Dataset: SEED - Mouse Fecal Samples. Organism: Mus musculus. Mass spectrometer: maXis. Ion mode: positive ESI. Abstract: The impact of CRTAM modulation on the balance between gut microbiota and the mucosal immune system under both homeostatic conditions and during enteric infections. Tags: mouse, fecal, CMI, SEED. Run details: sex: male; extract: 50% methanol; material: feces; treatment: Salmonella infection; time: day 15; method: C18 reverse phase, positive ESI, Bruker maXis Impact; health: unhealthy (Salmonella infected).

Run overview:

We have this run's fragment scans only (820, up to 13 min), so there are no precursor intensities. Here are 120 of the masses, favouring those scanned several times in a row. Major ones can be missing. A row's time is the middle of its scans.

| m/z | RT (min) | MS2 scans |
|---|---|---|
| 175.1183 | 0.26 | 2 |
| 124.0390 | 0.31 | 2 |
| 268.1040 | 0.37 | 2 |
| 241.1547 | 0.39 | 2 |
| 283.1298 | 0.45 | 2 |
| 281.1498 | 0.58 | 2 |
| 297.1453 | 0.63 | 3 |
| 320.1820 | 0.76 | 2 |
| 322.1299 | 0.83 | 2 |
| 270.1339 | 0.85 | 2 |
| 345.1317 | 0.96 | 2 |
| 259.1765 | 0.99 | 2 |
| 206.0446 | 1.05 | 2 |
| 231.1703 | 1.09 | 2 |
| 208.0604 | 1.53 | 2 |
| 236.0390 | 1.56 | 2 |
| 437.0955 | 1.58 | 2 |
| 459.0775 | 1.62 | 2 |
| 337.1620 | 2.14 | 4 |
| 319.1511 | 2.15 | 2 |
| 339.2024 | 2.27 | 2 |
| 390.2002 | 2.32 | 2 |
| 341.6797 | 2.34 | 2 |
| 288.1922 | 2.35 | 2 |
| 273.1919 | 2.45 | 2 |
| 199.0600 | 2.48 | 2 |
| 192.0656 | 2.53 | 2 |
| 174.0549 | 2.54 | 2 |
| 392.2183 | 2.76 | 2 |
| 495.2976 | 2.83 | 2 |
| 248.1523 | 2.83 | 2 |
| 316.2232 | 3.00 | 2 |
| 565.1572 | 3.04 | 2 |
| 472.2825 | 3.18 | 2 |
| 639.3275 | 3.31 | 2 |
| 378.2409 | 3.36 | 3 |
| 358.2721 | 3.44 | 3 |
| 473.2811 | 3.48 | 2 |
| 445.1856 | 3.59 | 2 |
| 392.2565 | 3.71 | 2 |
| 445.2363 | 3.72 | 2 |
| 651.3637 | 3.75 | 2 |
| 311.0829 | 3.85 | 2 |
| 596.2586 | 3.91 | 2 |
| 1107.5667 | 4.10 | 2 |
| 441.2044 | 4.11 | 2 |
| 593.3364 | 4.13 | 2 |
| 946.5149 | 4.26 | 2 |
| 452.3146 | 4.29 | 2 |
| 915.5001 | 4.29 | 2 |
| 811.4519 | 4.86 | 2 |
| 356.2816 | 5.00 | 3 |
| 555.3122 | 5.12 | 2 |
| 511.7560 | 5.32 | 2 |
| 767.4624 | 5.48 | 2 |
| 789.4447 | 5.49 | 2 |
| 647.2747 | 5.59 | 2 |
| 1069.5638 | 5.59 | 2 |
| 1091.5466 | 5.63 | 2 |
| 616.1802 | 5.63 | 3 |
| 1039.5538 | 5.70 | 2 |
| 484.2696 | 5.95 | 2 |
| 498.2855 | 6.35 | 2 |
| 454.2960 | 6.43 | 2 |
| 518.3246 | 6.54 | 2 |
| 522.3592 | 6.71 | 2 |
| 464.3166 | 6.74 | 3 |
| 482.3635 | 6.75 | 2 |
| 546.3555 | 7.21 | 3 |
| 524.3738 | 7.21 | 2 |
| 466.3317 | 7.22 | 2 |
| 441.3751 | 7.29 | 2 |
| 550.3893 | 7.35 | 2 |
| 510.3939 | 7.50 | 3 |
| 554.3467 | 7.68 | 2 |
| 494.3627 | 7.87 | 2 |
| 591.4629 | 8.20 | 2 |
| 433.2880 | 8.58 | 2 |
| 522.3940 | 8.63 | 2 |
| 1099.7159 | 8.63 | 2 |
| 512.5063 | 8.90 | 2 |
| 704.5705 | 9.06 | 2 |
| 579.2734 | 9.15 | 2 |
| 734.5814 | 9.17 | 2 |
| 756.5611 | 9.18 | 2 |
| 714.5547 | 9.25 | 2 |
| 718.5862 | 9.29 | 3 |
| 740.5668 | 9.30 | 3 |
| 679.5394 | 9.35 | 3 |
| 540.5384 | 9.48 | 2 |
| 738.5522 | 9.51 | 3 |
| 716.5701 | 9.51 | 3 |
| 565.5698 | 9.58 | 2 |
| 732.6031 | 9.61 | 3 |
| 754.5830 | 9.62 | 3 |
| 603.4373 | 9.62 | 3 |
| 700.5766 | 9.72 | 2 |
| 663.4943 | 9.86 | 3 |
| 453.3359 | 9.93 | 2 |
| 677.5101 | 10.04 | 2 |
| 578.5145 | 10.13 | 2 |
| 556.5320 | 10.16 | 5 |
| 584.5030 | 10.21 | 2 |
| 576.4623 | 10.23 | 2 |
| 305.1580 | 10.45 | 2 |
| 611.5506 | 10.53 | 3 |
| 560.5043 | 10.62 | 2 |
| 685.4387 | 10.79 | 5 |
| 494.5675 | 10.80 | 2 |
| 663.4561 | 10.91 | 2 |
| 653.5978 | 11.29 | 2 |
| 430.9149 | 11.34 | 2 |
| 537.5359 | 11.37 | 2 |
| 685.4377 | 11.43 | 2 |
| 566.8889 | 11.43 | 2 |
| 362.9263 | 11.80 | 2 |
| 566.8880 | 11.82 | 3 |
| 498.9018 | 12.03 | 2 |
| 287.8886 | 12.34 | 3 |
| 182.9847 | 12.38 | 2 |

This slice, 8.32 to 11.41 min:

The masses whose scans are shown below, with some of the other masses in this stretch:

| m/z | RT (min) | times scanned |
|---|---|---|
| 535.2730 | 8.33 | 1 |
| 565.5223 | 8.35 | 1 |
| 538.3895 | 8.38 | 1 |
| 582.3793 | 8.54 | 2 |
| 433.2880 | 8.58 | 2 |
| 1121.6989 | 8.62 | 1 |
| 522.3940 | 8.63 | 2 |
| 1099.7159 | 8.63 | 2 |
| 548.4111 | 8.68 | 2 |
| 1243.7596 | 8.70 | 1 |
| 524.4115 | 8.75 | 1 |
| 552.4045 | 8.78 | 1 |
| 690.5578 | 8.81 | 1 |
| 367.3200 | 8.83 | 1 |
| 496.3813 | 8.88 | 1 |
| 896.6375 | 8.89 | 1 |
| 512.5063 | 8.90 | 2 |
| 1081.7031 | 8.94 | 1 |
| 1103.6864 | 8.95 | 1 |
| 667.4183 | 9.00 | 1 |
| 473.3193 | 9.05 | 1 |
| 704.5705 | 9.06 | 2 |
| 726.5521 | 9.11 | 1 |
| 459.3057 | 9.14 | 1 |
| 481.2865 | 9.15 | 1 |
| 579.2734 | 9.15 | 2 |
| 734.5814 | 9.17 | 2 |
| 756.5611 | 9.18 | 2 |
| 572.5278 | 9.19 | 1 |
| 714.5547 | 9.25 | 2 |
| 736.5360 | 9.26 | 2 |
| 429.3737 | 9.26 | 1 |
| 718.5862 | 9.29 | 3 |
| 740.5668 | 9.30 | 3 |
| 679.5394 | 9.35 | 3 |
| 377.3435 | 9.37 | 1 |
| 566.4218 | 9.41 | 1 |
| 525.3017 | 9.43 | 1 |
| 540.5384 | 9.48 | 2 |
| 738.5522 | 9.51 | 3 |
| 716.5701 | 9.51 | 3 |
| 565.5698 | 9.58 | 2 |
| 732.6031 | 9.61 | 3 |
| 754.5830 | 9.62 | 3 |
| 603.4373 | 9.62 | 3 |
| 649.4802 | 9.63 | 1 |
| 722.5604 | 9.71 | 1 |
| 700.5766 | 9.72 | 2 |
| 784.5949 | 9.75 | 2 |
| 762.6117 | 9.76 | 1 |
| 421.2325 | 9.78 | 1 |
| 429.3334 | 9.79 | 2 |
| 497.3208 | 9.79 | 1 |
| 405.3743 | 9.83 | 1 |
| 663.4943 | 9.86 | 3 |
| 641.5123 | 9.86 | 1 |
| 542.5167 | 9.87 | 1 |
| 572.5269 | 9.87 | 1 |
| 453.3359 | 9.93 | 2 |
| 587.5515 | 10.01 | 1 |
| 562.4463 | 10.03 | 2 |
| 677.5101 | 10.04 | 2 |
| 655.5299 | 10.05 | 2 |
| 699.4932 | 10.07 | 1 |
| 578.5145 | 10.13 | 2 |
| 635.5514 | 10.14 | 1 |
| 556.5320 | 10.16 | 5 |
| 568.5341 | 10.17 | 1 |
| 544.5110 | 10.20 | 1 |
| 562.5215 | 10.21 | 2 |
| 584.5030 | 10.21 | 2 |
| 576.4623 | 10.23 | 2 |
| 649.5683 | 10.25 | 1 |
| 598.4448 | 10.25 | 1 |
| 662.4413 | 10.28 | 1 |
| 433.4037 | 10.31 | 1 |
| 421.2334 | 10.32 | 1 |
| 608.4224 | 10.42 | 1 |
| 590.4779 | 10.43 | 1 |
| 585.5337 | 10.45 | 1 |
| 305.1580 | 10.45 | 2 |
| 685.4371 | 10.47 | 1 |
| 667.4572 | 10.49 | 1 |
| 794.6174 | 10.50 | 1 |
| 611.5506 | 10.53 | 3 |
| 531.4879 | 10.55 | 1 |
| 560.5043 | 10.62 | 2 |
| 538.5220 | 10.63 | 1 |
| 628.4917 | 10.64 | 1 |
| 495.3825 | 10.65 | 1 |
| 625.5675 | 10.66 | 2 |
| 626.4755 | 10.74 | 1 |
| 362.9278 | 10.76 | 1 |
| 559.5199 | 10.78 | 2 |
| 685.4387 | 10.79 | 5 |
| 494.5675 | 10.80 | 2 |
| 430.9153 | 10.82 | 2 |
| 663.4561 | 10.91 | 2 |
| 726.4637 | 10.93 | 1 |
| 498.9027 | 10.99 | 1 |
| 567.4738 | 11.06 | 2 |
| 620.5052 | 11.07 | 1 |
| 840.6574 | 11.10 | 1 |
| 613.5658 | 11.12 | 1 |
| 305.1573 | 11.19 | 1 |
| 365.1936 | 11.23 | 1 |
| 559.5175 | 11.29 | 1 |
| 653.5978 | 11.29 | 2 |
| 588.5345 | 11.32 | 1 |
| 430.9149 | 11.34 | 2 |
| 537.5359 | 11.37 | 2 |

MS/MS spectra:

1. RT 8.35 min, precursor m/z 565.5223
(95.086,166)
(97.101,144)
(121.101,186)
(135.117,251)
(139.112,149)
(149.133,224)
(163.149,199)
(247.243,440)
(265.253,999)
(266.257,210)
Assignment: The ion is C36H69O4+.
Assigned peaks: 95.086 = C7H11+ | 97.101 = C7H13+ | 121.101 = C9H13+ | 135.117 = C10H15+ | 139.112 = C9H15O+ | 149.133 = C11H17+ | 163.149 = C12H19+ | 247.243 = C18H31+ | 265.253 = C18H33O+

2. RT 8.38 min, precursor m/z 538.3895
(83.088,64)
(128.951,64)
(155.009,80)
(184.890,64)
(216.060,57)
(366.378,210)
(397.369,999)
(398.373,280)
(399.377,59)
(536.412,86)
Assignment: Fragments are those of a lysophosphatidylethanolamine. Mass fits LPE 22:0, C27H56NO7P, as [M+H]+. The spectrum gives chain length, not branching or attachment site.
Assigned peaks: 397.369 = C25H49O3+

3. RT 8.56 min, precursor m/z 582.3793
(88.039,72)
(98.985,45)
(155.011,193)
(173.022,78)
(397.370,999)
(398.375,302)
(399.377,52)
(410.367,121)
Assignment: The ion is C28H57NO9P+.
Assigned peaks: 88.039 = C3H6NO2+ | 98.985 = H4O4P+ | 155.011 = C3H8O5P+ | 173.022 = C3H10O6P+ | 397.370 = C25H49O3+

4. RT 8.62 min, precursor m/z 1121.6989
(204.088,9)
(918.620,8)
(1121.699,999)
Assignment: Ion formula probably C54H102N2NaO20+. Another ion of the same compound would help confirm this.
Assigned peaks: 204.088 = C8H14NO5+ | 1121.699 = C54H102N2NaO20+ (precursor)

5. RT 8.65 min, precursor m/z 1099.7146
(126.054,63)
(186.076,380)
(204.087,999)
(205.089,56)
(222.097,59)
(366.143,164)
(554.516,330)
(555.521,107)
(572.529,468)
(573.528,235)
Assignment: Likely formula C54H102N2O20 ([M+H]+, ion C54H103N2O20+).
Assigned peaks: 186.076 = C8H12NO4+ | 204.087 = C8H14NO5+ | 366.143 = C14H24NO10+

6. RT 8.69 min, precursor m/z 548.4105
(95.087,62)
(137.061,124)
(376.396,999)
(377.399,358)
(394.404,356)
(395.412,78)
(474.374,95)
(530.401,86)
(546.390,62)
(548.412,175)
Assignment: Likely the lipid LPE O-24:2 (C29H58NO6P, [M+H]+).
Assigned peaks: 95.087 = C7H11+ | 137.061 = C8H9O2+ | 376.396 = C26H50N+ | 394.404 = C26H52NO+ | 474.374 = C26H53NO4P+ (loss of C3H6O2) | 530.401 = C29H57NO5P+ (loss of H2O) | 548.412 = C29H59NO6P+ (precursor)

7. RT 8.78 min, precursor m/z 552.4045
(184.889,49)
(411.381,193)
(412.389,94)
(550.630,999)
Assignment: Ion formula probably C28H59NO7P+. Some main peaks are unassigned, so the spectrum may be mixed.

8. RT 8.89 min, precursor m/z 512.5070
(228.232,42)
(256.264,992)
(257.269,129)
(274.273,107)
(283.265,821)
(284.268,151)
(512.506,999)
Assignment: The ion is C32H66NO3+. A better scan would help confirm this.
Assigned peaks: 256.264 = C16H34NO+ | 283.265 = C18H35O2+ | 512.506 = C32H66NO3+ (precursor)

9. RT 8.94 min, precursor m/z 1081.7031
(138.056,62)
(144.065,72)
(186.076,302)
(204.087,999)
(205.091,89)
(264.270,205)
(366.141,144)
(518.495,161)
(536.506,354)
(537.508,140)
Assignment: Likely formula C54H100N2O19 ([M+H]+, ion C54H101N2O19+). A better scan would help confirm this.
Structure candidates for C54H100N2O19 [M+H]+, most likely first: 0.07 CCCCCCCCCCCCCC=CC(O)C(COC1OC(CO)C(OC2OC(CO)C(OC3OC(CO)C(O)C(O)C3NC(C)=O)C(O)C2O)C(O)C1O)NC(=O)C(O)CCCCCCCCCCCCCC (in silico) | 0.04 GA2 t18:0/16:1, CCCCCCC=CCCCCCCCC(=O)NC(COC1OC(CO)C(OC2OC(CO)C(OC3OC(CO)C(O)C(O)C3NC(C)=O)C(O)C2O)C(O)C1O)C(O)C(O)CCCCCCCCCCCCCC | 0.89 something else
Assigned peaks: 138.056 = C7H8NO2+ | 186.076 = C8H12NO4+ | 204.087 = C8H14NO5+ | 264.270 = C18H34N+ | 366.141 = C14H24NO10+ | 518.495 = C34H64NO2+

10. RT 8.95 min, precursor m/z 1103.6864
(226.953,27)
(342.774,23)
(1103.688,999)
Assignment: Elutes with scan 9, and together they fit one molecule, C54H100N2O19, as [M+H]+ there and [M+Na]+ here. That would make the ion C54H100N2NaO19+.

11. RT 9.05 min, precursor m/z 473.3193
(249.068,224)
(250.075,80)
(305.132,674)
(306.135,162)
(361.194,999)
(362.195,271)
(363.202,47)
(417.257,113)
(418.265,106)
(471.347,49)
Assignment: Likely formula C29H45O3P ([M+H]+, ion C29H46O3P+).
Structure candidates for C29H45O3P [M+H]+, most likely first: 0.25 CC(C)(C)c1ccc(OP(C)(=O)Oc2ccc(C(C)(C)C)cc2C(C)(C)C)c(C(C)(C)C)c1 | 0.14 bis(2,4-ditert-butylphenyl) methyl phosphite, COP(Oc1ccc(C(C)(C)C)cc1C(C)(C)C)Oc1ccc(C(C)(C)C)cc1C(C)(C)C | 0.11 Cc1cc(C(C)(C)C)c(OP(O)Oc2ccc(C(C)(C)C)cc2C(C)(C)C)c(C(C)(C)C)c1 | 0.50 something else
Assigned peaks: 249.068 = C13H14O3P+ | 305.132 = C17H22O3P+ | 361.194 = C21H30O3P+ | 417.257 = C25H38O3P+ (loss of C4H8) | 418.265 = C25H39O3P+•

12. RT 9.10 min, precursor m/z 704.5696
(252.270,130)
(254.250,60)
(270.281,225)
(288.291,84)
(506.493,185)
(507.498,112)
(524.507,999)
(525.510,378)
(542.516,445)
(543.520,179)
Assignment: Likely formula C39H77NO9 ([M+H]+, ion C39H78NO9+).
Assigned peaks: 252.270 = C17H34N+ | 270.281 = C17H36NO+ | 288.291 = C17H38NO2+ | 506.493 = C33H64NO2+ | 524.507 = C33H66NO3+ | 542.516 = C33H68NO4+

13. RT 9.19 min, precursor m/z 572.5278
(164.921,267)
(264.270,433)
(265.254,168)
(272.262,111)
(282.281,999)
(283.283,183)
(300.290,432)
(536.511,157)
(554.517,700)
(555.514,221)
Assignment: Likely formula C34H69NO5 ([M+H]+, ion C34H70NO5+).
Assigned peaks: 264.270 = C18H34N+ | 265.254 = C18H33O+ | 282.281 = C18H36NO+ | 300.290 = C18H38NO2+ | 554.517 = C34H68NO4+ (loss of H2O)

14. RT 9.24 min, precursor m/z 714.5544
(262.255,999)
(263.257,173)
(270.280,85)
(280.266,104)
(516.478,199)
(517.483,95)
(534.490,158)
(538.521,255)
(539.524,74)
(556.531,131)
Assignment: Tentatively the lipid HexCer 34:2;O3 (C40H75NO9, [M+H]+).
Assigned peaks: 262.255 = C18H32N+ | 270.280 = C17H36NO+ | 280.266 = C18H34NO+ | 516.478 = C34H62NO2+ | 534.490 = C34H64NO3+ | 538.521 = C34H68NO3+ | 556.531 = C34H70NO4+

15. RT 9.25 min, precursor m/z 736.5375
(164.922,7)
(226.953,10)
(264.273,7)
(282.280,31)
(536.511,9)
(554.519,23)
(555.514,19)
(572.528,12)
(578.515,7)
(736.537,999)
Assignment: Comes out with scan 14, and the two masses fit one molecule, C40H75NO9, as [M+H]+ there and [M+Na]+ here. Tentatively the lipid HexCer 34:2;O3 (C40H75NO9, [M+Na]+). Another ion of the same compound would help confirm this.
Assigned peaks: 282.280 = C18H36NO+ | 554.519 = C34H68NO4+ | 572.528 = C34H70NO5+ | 736.537 = C40H75NNaO9+ (precursor)

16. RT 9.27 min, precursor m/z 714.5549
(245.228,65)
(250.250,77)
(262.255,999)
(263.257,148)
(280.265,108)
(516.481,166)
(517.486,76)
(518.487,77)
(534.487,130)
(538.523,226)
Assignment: Tentatively the lipid HexCer 34:2;O3 (C40H75NO9, [M+H]+).
Assigned peaks: 245.228 = C18H29+ | 262.255 = C18H32N+ | 280.265 = C18H34NO+ | 516.481 = C34H62NO2+ | 538.523 = C34H68NO3+

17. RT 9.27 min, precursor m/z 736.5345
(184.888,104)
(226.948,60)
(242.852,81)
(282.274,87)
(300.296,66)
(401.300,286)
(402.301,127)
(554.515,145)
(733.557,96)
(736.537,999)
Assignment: Appears at about the same time as scan 14, and together they fit one molecule, C40H75NO9, as [M+H]+ there and [M+Na]+ here. That would make the ion C40H75NNaO9+.

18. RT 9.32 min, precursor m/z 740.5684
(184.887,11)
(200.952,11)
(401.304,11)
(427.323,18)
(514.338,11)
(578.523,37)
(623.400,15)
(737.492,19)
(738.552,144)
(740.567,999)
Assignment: The ion is C40H79NNaO9+. Another ion of the same compound would help confirm this.

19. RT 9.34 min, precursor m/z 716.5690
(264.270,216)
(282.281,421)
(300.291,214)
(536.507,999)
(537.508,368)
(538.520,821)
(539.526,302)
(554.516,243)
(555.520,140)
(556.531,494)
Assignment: Likely formula C40H77NO9 ([M+H]+, ion C40H78NO9+).
Assigned peaks: 264.270 = C18H34N+ | 282.281 = C18H36NO+ | 300.291 = C18H38NO2+ | 536.507 = C34H66NO3+ | 538.520 = C34H68NO3+ | 554.516 = C34H68NO4+ | 556.531 = C34H70NO4+

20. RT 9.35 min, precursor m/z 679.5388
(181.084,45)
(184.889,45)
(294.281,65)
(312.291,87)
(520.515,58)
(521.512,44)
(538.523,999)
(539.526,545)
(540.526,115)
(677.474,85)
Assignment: Tentatively the lipid PE-Cer 34:0;O3 (C36H75N2O7P, [M+H]+).
Assigned peaks: 294.281 = C19H36NO+ | 312.291 = C19H38NO2+ | 538.523 = C34H68NO3+

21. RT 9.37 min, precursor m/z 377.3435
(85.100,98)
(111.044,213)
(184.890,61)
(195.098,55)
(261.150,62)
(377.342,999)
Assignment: Likely formula C25H44O2 ([M+H]+, ion C25H45O2+).

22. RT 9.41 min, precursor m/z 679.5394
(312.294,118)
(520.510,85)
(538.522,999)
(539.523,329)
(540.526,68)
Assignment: Tentatively the lipid PE-Cer 34:0;O3 (C36H75N2O7P, [M+H]+).
Assigned peaks: 520.510 = C34H66NO2+ | 538.522 = C34H68NO3+

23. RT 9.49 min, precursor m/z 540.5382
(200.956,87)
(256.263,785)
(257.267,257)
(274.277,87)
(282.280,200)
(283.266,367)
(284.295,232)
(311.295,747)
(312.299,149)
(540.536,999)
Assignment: The ion is C34H70NO3+. A better scan would help confirm this.
Assigned peaks: 256.263 = C16H34NO+ | 282.280 = C18H36NO+ | 284.295 = C18H38NO+ | 311.295 = C20H39O2+ | 540.536 = C34H70NO3+ (precursor)

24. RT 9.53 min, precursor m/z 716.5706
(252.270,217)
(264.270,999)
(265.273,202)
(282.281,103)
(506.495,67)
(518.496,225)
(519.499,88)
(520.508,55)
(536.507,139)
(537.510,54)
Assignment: Likely the lipid HexCer 34:1;O3 (C40H77NO9, [M+H]+).
Assigned peaks: 252.270 = C17H34N+ | 264.270 = C18H34N+ | 282.281 = C18H36NO+ | 506.495 = C33H64NO2+ | 518.496 = C34H64NO2+ | 536.507 = C34H66NO3+

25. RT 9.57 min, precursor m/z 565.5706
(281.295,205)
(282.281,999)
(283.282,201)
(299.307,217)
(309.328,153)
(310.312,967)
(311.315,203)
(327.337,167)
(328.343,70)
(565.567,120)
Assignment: [M+H]+ of C36H72N2O2; probably N-[2-(hexadecanoylamino)ethyl]octadecanamide, CCCCCCCCCCCCCCCCCC(=O)NCCNC(=O)CCCCCCCCCCCCCCC or a near isomer.
Assigned peaks: 281.295 = C18H37N2+ | 282.281 = C18H36NO+ | 299.307 = C18H39N2O+ | 309.328 = C20H41N2+ | 310.312 = C20H40NO+ | 327.337 = C20H43N2O+ | 565.567 = C36H73N2O2+ (precursor)

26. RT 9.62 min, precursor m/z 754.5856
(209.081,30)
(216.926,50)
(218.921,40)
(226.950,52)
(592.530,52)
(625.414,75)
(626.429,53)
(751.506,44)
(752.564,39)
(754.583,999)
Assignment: The ion is C41H81NNaO9+. A better scan would help confirm this.

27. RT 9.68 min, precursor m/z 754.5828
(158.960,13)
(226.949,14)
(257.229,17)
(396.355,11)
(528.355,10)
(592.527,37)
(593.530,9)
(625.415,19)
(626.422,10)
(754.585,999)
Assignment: The ion is C41H81NNaO9+. A better scan would help confirm this.

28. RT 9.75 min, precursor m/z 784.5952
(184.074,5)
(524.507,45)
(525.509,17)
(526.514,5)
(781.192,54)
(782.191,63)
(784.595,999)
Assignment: The ion is C42H83NNaO10+. Another ion of the same compound would help confirm this.

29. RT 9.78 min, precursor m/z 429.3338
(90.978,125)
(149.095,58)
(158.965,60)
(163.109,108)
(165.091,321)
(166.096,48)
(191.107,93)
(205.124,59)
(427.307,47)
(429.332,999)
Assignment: No confident match or formula.

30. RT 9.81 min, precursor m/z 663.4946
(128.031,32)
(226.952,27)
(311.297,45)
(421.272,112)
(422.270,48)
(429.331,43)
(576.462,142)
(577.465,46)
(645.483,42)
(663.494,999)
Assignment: The ion is C36H68N2NaO7+. A better scan would help confirm this.

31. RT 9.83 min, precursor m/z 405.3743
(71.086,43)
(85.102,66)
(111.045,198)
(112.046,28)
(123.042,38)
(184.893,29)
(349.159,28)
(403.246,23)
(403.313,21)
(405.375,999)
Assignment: [M+H]+ of C27H48O2; a weak lead is 5-henicosylbenzene-1,3-diol, CCCCCCCCCCCCCCCCCCCCCc1cc(O)cc(O)c1 or something close to it.
Assigned peaks: 71.086 = C5H11+ | 85.102 = C6H13+ | 111.045 = C6H7O2+ | 405.375 = C27H49O2+ (precursor)

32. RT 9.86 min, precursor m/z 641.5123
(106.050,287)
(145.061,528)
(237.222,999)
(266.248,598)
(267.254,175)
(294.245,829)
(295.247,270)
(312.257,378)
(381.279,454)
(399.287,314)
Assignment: [M+H]+ of C36H68N2O7; a weak lead is CCCCCCCCCCCC(=O)OC(CCCCCCCCCC)CCCCCCCC(=O)NCC(=O)NC(CO)C(=O)O or something close to it.
Assigned peaks: 106.050 = C3H8NO3+ | 145.061 = C5H9N2O3+ | 237.222 = C16H29O+ | 266.248 = C17H32NO+ | 294.245 = C18H32NO2+ | 312.257 = C21H32N2+• | 399.287 = C21H39N2O5+

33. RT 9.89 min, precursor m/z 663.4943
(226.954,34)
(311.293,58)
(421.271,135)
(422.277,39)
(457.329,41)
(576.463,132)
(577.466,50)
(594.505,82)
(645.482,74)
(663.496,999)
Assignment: Elutes with scan 32, and the two masses fit one molecule, C36H68N2O7, as [M+H]+ there and [M+Na]+ here. The ion is then C36H68N2NaO7+.

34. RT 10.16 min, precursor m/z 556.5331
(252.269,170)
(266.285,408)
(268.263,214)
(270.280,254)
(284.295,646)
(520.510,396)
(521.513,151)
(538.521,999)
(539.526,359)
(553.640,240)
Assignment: Likely the lipid Cer 34:0;O3 (C34H69NO4, [M+H]+).
Assigned peaks: 252.269 = C17H34N+ | 266.285 = C18H36N+ | 270.280 = C17H36NO+ | 284.295 = C18H38NO+ | 520.510 = C34H66NO2+ (loss of 2 H2O) | 538.521 = C34H68NO3+ (loss of H2O)

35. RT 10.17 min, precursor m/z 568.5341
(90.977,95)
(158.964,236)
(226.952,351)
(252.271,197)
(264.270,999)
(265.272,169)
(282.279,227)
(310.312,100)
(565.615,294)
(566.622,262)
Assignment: Likely formula C35H69NO4 ([M+H]+, ion C35H70NO4+).
Structure candidates for C35H69NO4 [M+H]+, most likely first: 0.29 CCCCCCCCCCCCCC=CC(O)C(CO)NC(=O)CCCCCCCCCCCCCCCOC | 0.71 something else
Assigned peaks: 252.271 = C17H34N+ | 264.270 = C18H34N+ | 282.279 = C18H36NO+ | 310.312 = C20H40NO+

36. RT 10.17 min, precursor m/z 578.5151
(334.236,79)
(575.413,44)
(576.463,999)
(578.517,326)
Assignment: Appears at about the same time as scan 34, and together they fit one molecule, C34H69NO4, as [M+H]+ there and [M+Na]+ here. The ion is then C34H69NNaO4+.

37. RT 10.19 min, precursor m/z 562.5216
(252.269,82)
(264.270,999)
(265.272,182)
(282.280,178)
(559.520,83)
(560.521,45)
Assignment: Lipid: Cer 18:1;O2/18:2 (C36H67NO3, [M+H]+).
Assigned peaks: 252.269 = C17H34N+ | 264.270 = C18H34N+ | 282.280 = C18H36NO+

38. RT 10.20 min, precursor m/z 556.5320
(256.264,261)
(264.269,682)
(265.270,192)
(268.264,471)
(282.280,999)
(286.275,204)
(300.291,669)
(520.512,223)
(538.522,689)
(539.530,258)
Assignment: Likely the lipid Cer 34:0;O3 (C34H69NO4, [M+H]+).
Assigned peaks: 256.264 = C16H34NO+ | 264.269 = C18H34N+ | 268.264 = C17H34NO+ | 282.280 = C18H36NO+ | 286.275 = C17H36NO2+ | 300.291 = C18H38NO2+ | 520.512 = C34H66NO2+ (loss of 2 H2O) | 538.522 = C34H68NO3+ (loss of H2O)

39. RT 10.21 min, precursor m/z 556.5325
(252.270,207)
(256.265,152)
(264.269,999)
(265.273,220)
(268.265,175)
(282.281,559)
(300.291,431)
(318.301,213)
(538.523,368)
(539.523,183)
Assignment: Tentatively the lipid Cer 34:0;O3 (C34H69NO4, [M+H]+).
Assigned peaks: 252.270 = C17H34N+ | 256.265 = C16H34NO+ | 264.269 = C18H34N+ | 268.265 = C17H34NO+ | 282.281 = C18H36NO+ | 300.291 = C18H38NO2+ | 318.301 = C18H40NO3+ | 538.523 = C34H68NO3+ (loss of H2O)

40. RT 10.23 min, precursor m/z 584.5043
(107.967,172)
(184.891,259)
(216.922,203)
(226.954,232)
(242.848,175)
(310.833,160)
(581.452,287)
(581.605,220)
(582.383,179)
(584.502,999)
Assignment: Comes out with scan 37, and together they fit one molecule, C36H67NO3, as [M+H]+ there and [M+Na]+ here. So this ion is probably C36H67NNaO3+.

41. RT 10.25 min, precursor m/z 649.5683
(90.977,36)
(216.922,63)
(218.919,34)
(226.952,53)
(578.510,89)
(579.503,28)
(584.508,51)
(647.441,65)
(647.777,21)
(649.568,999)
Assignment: Reads as inorganic or metal-containing ion.

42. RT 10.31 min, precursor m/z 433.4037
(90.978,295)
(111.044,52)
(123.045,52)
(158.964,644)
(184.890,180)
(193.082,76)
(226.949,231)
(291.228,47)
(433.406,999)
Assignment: Small ions: 123.045 C7H7O2+, 111.044 C6H7O2+.

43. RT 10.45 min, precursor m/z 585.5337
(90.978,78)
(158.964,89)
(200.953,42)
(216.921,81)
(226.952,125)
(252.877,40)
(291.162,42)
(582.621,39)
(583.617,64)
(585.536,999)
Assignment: Reads as inorganic or metal-containing ion.

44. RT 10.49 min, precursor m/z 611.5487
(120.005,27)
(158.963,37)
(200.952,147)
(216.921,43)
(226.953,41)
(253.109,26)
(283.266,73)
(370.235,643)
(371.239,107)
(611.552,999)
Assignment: Reads as inorganic or metal-containing ion. A better scan would help confirm this.

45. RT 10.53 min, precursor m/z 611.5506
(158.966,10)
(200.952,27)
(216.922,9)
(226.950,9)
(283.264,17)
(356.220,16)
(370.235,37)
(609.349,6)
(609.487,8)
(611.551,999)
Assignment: Reads as inorganic or metal-containing ion. A better scan would help confirm this.

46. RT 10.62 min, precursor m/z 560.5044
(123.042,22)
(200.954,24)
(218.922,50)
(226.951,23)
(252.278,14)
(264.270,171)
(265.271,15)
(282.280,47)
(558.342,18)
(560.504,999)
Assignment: Likely the lipid Cer 34:1;O2 (C34H67NO3, [M+Na]+). Another ion of the same compound would help confirm this.
Assigned peaks: 123.042 = C5H8NaO2+ | 264.270 = C18H34N+ | 282.280 = C18H36NO+ | 560.504 = C34H67NNaO3+ (precursor)

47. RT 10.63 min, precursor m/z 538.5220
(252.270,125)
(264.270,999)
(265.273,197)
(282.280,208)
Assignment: Comes out with scan 46, and together they fit one molecule, C34H67NO3, as [M+Na]+ there and [M+H]+ here. Lipid: Cer 18:1;O2/16:0 (C34H67NO3, [M+H]+). Double-bond positions are not determined.
Assigned peaks: 252.270 = C17H34N+ | 264.270 = C18H34N+ | 282.280 = C18H36NO+

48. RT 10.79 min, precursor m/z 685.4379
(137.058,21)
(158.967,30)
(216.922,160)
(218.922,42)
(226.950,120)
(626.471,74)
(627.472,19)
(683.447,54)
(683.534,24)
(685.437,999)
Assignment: Ion formula probably C42H63NaO4P+. Another ion of the same compound would help confirm this.

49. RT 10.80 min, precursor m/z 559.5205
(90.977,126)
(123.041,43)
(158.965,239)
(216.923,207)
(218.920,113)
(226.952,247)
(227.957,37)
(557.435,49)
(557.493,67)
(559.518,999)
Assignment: Reads as inorganic or metal-containing ion.

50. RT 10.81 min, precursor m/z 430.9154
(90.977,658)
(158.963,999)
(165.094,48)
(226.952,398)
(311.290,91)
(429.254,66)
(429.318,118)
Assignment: Reads as salt cluster ion.

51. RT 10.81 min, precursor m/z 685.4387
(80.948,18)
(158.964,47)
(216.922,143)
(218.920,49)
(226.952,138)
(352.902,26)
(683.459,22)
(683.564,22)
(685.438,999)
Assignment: The ion is C42H63NaO4P+. Another ion of the same compound would help confirm this.

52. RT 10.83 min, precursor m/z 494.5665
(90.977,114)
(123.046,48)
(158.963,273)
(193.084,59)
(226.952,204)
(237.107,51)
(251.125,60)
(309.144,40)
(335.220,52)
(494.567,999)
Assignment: Reads as inorganic or metal-containing ion. A better scan would help confirm this.

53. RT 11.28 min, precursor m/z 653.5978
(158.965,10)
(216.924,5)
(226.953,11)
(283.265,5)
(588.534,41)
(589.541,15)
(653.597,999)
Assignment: Reads as inorganic or metal-containing ion.

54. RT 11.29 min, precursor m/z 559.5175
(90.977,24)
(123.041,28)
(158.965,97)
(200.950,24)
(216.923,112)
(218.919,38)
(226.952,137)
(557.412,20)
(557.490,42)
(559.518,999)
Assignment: Reads as inorganic or metal-containing ion.

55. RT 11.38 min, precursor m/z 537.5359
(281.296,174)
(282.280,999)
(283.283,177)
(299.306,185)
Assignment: [M+H]+ of C34H68N2O2; a weak lead is N-[2-(hexadecanoylamino)ethyl]hexadecanamide, CCCCCCCCCCCCCCCC(=O)NCCNC(=O)CCCCCCCCCCCCCCC or something close to it.
Assigned peaks: 281.296 = C18H37N2+ | 282.280 = C18H36NO+ | 299.306 = C18H39N2O+

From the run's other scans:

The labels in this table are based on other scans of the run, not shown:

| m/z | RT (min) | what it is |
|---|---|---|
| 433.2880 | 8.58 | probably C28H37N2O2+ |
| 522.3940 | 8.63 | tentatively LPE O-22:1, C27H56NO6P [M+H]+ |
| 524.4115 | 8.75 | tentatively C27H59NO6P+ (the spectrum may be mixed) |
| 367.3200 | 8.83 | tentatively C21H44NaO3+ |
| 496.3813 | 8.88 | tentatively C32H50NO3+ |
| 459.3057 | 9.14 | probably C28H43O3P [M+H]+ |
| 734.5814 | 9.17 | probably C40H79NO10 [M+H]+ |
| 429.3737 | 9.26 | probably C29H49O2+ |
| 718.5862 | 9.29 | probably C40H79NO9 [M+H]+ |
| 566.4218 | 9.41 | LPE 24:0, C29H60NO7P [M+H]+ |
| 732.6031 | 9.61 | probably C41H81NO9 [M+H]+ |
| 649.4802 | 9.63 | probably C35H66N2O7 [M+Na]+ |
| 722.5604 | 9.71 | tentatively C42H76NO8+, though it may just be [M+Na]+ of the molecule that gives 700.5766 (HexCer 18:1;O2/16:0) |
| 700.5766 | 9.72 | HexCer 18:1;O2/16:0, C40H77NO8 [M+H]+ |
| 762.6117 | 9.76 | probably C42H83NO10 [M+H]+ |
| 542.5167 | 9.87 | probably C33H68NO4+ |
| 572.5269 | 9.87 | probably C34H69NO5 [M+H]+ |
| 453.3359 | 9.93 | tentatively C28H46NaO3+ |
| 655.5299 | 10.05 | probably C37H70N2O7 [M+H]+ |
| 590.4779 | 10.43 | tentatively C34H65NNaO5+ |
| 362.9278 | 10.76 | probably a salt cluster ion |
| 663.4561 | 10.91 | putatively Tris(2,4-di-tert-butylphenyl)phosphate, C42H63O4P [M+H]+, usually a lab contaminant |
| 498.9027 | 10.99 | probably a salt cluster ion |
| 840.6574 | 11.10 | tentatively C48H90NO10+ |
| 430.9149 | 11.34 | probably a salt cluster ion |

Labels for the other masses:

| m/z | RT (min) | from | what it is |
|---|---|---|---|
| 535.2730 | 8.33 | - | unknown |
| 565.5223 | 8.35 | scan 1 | C36H69O4+ |
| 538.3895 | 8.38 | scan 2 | LPE 22:0, C27H56NO7P [M+H]+ |
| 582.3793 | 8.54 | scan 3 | C28H57NO9P+ |
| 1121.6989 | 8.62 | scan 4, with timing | probably [M+Na]+ of the molecule that gives 1099.7159 (C54H102N2O20) |
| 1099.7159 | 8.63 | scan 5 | probably C54H102N2O20 [M+H]+ |
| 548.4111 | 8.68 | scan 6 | likely LPE O-24:2, C29H58NO6P [M+H]+ |
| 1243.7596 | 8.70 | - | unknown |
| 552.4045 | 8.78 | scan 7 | tentatively C28H59NO7P+ (the spectrum may be mixed) |
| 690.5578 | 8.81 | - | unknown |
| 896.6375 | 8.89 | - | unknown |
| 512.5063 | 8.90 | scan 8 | probably C32H66NO3+ |
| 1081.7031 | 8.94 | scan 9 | probably C54H100N2O19 [M+H]+ |
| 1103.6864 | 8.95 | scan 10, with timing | probably [M+Na]+ of the molecule that gives 1081.7031 (C54H100N2O19) |
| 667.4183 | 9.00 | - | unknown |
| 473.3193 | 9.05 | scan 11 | probably C29H45O3P [M+H]+ |
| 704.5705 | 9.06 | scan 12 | probably C39H77NO9 [M+H]+ |
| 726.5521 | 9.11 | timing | probably [M+Na]+ of the molecule that gives 704.5705 (C39H77NO9) |
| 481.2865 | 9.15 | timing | probably [M+Na]+ of the molecule that gives 459.3057 (C28H43O3P) |
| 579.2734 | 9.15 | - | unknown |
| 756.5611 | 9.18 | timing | probably [M+Na]+ of the molecule that gives 734.5814 (C40H79NO10) |
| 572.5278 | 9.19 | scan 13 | probably C34H69NO5 [M+H]+ |
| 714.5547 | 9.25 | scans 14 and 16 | tentatively HexCer 34:2;O3, C40H75NO9 [M+H]+ |
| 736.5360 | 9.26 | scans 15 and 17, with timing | probably [M+Na]+ of the molecule that gives 714.5547 (tentatively HexCer 34:2;O3) |
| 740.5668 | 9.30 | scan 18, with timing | probably [M+Na]+ of the molecule that gives 718.5862 (C40H79NO9) |
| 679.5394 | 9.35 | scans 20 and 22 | tentatively PE-Cer 34:0;O3, C36H75N2O7P [M+H]+ |
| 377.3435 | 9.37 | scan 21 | probably C25H44O2 [M+H]+ |
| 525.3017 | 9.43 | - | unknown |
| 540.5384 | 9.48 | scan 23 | probably C34H70NO3+ |
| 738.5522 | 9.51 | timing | probably [M+Na]+ of the molecule that gives 716.5701 (likely HexCer 34:1;O3) |
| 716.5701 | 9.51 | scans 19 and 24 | likely HexCer 34:1;O3, C40H77NO9 [M+H]+ |
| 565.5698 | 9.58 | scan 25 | likely N-[2-(hexadecanoylamino)ethyl]octadecanamide or an isomer, C36H72N2O2 [M+H]+, usually a lab contaminant |
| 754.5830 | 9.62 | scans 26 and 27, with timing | probably [M+Na]+ of the molecule that gives 732.6031 (C41H81NO9) |
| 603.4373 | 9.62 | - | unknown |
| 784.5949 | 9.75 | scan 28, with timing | probably [M+Na]+ of the molecule that gives 762.6117 (C42H83NO10) |
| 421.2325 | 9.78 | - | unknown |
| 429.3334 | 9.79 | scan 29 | unknown |
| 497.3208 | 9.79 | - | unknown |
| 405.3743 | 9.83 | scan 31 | tentatively 5-henicosylbenzene-1,3-diol or an isomer, C27H48O2 [M+H]+ |
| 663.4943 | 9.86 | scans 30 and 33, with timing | probably [M+Na]+ of the molecule that gives 641.5123 (C36H68N2O7) |
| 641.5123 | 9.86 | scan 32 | tentatively CCCCCCCCCCCC(=O)OC(CCCCCCCCCC)CCCCCCCC(=O)NCC(=O)NC(CO)C(=O)O or an isomer, C36H68N2O7 [M+H]+ |
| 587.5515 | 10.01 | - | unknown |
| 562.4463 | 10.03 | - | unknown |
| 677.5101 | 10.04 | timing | probably [M+Na]+ of the molecule that gives 655.5299 (C37H70N2O7) |
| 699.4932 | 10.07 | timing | probably [M+2Na-H]+ of the molecule that gives 655.5299 (C37H70N2O7) |
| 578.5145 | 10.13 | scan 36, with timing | probably [M+Na]+ of the molecule that gives 556.5320 (likely Cer 34:0;O3) |
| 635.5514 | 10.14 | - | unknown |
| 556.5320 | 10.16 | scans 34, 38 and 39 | likely Cer 34:0;O3, C34H69NO4 [M+H]+ |
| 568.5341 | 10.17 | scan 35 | probably C35H69NO4 [M+H]+ |
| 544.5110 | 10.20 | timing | probably [M+H-H2O]+ of the molecule that gives 562.5215 (Cer 18:1;O2/18:2) |
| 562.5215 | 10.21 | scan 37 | Cer 18:1;O2/18:2, C36H67NO3 [M+H]+ |
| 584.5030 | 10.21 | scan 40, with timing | probably [M+Na]+ of the molecule that gives 562.5215 (Cer 18:1;O2/18:2) |
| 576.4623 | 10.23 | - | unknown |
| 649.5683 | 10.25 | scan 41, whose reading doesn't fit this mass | unknown |
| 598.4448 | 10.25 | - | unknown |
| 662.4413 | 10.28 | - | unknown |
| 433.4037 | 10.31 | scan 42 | unknown |
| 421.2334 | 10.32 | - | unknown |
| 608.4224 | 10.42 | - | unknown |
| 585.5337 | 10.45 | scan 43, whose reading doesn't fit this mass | unknown |
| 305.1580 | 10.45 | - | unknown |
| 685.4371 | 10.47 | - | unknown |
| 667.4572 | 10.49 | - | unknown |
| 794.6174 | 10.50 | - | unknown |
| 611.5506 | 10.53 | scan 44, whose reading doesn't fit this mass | unknown |
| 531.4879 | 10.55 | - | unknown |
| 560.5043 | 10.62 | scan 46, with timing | probably [M+Na]+ of the molecule that gives 538.5220 (Cer 18:1;O2/16:0) |
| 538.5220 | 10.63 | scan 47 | Cer 18:1;O2/16:0, C34H67NO3 [M+H]+ |
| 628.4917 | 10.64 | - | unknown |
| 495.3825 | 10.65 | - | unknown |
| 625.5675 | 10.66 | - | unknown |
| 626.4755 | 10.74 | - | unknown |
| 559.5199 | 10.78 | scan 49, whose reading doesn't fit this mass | unknown |
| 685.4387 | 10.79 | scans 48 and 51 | tentatively C42H63NaO4P+ |
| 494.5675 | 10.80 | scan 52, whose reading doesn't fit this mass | unknown |
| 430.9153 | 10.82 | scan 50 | probably a salt cluster ion |
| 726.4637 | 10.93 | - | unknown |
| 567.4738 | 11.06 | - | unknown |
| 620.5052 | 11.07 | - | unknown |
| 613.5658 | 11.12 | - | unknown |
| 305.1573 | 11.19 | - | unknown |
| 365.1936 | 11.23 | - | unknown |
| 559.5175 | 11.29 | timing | probably [M+Na]+ of the molecule that gives 537.5359 (tentatively N-[2-(hexadecanoylamino)ethyl]hexadecanamide or an isomer), usually a lab contaminant |
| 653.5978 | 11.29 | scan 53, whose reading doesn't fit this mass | unknown |
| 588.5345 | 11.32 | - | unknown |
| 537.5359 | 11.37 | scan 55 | tentatively N-[2-(hexadecanoylamino)ethyl]hexadecanamide or an isomer, C34H68N2O2 [M+H]+, usually a lab contaminant |

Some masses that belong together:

- At 8.63 min, 2 masses probably come from one molecule, C54H102N2O20: 1099.7159 [M+H]+ and 1121.6989 [M+Na]+.
- At 8.94 min, 2 masses probably come from one molecule, C54H100N2O19: 1081.7031 [M+H]+ and 1103.6864 [M+Na]+.
- At 9.06 min, 2 masses probably come from one molecule, C39H77NO9: 704.5705 [M+H]+ and 726.5521 [M+Na]+.
- At 9.14 min, 2 masses probably come from one molecule, C28H43O3P: 459.3057 [M+H]+ and 481.2865 [M+Na]+.
- At 9.17 min, 2 masses probably come from one molecule, C40H79NO10: 734.5814 [M+H]+ and 756.5611 [M+Na]+.
- At 9.25 min, 2 masses probably come from one molecule, tentatively HexCer 34:2;O3 (C40H75NO9): 714.5547 [M+H]+ and 736.5360 [M+Na]+.
- At 9.29 min, 2 masses probably come from one molecule, C40H79NO9: 718.5862 [M+H]+ and 740.5668 [M+Na]+.
- At 9.51 min, 2 masses probably come from one molecule, likely HexCer 34:1;O3 (C40H77NO9): 716.5701 [M+H]+ and 738.5522 [M+Na]+.
- At 9.61 min, 2 masses probably come from one molecule, C41H81NO9: 732.6031 [M+H]+ and 754.5830 [M+Na]+.
- At 9.76 min, 2 masses probably come from one molecule, C42H83NO10: 762.6117 [M+H]+ and 784.5949 [M+Na]+.
- At 9.86 min, 2 masses probably come from one molecule, tentatively CCCCCCCCCCCC(=O)OC(CCCCCCCCCC)CCCCCCCC(=O)NCC(=O)NC(CO)C(=O)O or an isomer (C36H68N2O7): 641.5123 [M+H]+ and 663.4943 [M+Na]+.
- At 10.05 min, 3 masses probably come from one molecule, C37H70N2O7: 655.5299 [M+H]+, 677.5101 [M+Na]+ and 699.4932 [M+2Na-H]+.
- At 10.16 min, 2 masses probably come from one molecule, likely Cer 34:0;O3 (C34H69NO4): 556.5320 [M+H]+ and 578.5145 [M+Na]+.
- At 10.21 min, 3 masses probably come from one molecule, Cer 18:1;O2/18:2 (C36H67NO3): 562.5215 [M+H]+, 584.5030 [M+Na]+ and 544.5110 [M+H-H2O]+.
- At 10.63 min, 2 masses probably come from one molecule, Cer 18:1;O2/16:0 (C34H67NO3): 538.5220 [M+H]+ and 560.5043 [M+Na]+.
- At 11.37 min, 2 masses probably come from one molecule, tentatively N-[2-(hexadecanoylamino)ethyl]hexadecanamide or an isomer (C34H68N2O2), usually a lab contaminant: 537.5359 [M+H]+ and 559.5175 [M+Na]+.